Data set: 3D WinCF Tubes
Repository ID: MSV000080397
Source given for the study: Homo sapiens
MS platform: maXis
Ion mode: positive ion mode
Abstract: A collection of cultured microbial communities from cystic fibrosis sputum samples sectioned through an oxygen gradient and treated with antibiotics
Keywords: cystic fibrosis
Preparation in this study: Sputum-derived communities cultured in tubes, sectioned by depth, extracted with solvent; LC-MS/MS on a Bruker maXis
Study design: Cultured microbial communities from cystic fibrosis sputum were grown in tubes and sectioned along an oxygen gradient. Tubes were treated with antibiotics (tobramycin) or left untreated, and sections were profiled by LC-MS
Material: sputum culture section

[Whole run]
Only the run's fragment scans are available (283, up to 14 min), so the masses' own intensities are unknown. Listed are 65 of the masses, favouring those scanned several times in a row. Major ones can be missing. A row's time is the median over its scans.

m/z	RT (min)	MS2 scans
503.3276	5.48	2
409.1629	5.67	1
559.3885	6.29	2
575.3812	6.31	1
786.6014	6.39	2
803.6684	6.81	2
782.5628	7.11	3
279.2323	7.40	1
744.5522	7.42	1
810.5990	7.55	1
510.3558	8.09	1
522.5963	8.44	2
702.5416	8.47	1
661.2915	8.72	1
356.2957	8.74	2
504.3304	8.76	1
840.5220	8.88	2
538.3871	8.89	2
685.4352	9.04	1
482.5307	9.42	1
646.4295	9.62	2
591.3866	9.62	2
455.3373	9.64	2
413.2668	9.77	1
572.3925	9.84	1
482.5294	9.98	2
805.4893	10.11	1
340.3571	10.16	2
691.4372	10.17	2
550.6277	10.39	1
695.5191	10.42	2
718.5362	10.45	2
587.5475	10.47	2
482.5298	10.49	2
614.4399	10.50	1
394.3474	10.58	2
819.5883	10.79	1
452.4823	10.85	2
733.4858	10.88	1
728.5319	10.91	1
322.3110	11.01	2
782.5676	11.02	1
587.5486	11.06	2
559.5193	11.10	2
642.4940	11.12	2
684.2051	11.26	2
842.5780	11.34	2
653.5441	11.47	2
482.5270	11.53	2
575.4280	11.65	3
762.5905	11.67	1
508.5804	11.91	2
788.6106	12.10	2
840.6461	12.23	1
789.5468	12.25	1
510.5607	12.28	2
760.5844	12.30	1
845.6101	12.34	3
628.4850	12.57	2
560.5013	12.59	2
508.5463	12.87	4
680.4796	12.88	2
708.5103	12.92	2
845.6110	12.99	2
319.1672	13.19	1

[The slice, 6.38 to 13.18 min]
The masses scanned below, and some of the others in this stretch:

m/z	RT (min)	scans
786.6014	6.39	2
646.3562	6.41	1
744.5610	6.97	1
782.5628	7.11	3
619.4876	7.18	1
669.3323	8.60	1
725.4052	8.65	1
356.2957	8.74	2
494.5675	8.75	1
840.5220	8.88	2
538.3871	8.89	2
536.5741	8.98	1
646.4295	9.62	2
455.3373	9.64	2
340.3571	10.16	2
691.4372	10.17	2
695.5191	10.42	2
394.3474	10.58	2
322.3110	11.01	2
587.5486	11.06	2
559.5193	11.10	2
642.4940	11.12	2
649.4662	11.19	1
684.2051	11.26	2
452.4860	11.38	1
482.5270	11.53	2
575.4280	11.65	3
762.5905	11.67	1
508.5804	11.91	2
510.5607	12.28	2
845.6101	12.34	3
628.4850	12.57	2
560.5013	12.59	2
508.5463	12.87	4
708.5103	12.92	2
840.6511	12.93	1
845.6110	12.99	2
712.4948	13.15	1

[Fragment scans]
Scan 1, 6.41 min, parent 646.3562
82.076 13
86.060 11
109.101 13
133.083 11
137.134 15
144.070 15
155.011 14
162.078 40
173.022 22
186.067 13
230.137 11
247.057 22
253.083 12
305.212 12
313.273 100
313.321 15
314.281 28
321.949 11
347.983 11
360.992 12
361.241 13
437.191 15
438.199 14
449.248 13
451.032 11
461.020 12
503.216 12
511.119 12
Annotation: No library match. Formula: undetermined. Fragments with one fitting formula: 109.101 C8H13+, 86.060 C4H8NO+.

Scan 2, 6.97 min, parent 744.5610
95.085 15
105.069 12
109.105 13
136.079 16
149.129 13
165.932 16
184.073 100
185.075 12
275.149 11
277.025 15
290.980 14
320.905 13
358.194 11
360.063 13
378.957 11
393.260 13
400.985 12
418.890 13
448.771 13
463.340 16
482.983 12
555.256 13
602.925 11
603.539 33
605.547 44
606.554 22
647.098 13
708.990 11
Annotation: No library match. Formula: undetermined. Precursor loses C2H8NO4P to 603.539. Fragments with one fitting formula: 95.085 C7H11+.

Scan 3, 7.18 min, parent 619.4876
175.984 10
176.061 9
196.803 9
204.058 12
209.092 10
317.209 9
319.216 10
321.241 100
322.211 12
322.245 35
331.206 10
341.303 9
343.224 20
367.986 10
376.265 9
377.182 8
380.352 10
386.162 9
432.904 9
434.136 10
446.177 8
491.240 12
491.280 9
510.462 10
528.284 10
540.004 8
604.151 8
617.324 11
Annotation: Ion formula probably C36H68NaO6+. This scan alone may not settle the call. Confidence 0.83.
Annotated peaks: 341.303 C21H41O3+

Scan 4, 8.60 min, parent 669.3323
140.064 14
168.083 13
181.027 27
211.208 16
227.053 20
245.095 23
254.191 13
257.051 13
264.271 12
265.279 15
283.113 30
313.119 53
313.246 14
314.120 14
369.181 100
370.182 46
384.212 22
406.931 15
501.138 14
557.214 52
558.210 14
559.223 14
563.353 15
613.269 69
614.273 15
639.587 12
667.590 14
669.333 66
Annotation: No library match. Formula: undetermined. Precursor loses C4H8 to 613.269.

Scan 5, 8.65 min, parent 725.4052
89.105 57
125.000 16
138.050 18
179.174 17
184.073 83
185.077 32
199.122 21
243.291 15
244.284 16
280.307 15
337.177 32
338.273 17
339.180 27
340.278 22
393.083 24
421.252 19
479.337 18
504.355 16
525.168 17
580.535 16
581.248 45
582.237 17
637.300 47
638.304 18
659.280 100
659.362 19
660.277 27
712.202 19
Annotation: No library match. Formula: undetermined.

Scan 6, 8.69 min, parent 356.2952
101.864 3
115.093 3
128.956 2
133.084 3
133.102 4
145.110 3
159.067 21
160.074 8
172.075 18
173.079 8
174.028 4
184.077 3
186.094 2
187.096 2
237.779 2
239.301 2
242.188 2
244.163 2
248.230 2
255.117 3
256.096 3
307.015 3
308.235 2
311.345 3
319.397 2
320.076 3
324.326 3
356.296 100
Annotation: The ion is C24H38NO+.

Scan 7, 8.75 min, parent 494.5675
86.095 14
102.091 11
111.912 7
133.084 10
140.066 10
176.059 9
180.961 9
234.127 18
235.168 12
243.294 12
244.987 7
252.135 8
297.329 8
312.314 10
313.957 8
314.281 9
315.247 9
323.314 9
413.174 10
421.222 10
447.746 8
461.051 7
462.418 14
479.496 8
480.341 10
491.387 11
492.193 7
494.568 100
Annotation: Ion formula probably C34H72N+. This scan alone may not settle the call.

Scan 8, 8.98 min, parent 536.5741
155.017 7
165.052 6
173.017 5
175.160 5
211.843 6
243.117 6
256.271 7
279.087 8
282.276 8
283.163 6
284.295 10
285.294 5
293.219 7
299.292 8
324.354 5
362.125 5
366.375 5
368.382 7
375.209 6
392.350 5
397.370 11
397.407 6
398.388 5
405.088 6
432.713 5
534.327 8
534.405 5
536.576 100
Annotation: Ion formula probably C36H74NO+. This spectrum alone may not be enough to confirm it.

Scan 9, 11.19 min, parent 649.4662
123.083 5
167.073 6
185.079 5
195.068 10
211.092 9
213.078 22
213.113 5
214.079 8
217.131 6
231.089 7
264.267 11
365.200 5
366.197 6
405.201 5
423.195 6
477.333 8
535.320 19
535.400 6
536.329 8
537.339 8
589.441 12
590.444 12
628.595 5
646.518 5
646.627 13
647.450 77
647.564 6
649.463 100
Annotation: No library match. Formula: undetermined. Precursor loses C2H4O2 to 589.441.

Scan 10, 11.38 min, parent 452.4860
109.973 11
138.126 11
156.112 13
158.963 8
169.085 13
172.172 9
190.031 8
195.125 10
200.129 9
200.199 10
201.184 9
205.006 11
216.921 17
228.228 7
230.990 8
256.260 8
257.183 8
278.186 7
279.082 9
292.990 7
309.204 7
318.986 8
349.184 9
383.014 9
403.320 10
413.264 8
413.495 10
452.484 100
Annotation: Ion formula probably C30H62NO+. This scan alone may not settle the call.

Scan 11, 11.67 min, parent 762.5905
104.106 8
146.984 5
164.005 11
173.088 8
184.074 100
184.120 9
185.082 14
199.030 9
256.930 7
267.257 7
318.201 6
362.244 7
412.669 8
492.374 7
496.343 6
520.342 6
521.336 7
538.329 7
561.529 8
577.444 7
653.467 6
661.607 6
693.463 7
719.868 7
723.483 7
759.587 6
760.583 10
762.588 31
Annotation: Ion formula probably C42H83NO8P+. What was isolated is the M+2 isotope of that ion. Confidence 0.55.

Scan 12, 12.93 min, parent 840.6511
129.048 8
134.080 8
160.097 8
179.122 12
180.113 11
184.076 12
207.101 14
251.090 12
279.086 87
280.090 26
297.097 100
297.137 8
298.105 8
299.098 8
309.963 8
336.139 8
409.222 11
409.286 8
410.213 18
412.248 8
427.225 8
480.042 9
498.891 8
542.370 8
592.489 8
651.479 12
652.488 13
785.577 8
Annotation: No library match. Formula: undetermined. Fragments with one fitting formula: 134.080 C5H12NO3+.

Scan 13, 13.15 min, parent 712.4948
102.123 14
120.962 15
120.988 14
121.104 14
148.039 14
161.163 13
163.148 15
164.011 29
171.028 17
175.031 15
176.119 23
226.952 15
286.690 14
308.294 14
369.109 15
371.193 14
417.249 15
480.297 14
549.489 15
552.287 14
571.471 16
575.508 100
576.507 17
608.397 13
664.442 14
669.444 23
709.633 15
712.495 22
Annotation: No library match. Formula: undetermined. Precursor loses C2H8NO4P to 571.471. Fragments with one fitting formula: 163.148 C12H19+, 161.163 C8H21N2O+.

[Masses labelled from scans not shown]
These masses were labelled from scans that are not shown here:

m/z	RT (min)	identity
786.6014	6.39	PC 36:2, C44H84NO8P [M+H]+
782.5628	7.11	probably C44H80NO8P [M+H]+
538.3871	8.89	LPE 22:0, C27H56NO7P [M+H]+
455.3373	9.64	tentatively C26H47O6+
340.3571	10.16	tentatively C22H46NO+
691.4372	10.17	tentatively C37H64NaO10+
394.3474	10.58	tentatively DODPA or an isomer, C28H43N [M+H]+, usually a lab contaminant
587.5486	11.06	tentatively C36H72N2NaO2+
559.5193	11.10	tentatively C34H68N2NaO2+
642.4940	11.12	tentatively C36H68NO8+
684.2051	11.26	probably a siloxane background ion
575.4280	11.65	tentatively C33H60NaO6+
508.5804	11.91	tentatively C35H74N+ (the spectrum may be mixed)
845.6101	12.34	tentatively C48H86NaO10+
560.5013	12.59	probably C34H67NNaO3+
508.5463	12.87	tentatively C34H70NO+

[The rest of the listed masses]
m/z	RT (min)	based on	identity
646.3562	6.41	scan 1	unknown
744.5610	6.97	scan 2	unknown
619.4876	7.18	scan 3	tentatively C36H68NaO6+
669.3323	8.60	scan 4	unknown
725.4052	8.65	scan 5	unknown
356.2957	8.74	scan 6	probably C24H38NO+
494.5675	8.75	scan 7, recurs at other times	tentatively C34H72N+ (perhaps background, or a peak's tail)
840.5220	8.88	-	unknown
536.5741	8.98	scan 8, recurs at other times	tentatively C36H74NO+ (perhaps background, or a peak's tail)
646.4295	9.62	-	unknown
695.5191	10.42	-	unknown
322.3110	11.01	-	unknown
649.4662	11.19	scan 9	unknown
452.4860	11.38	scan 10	tentatively C30H62NO+
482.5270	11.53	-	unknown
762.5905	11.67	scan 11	perhaps an isotope peak of C42H83NO8P+
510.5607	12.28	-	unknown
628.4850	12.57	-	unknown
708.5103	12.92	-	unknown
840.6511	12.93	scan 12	unknown
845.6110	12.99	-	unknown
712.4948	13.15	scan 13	unknown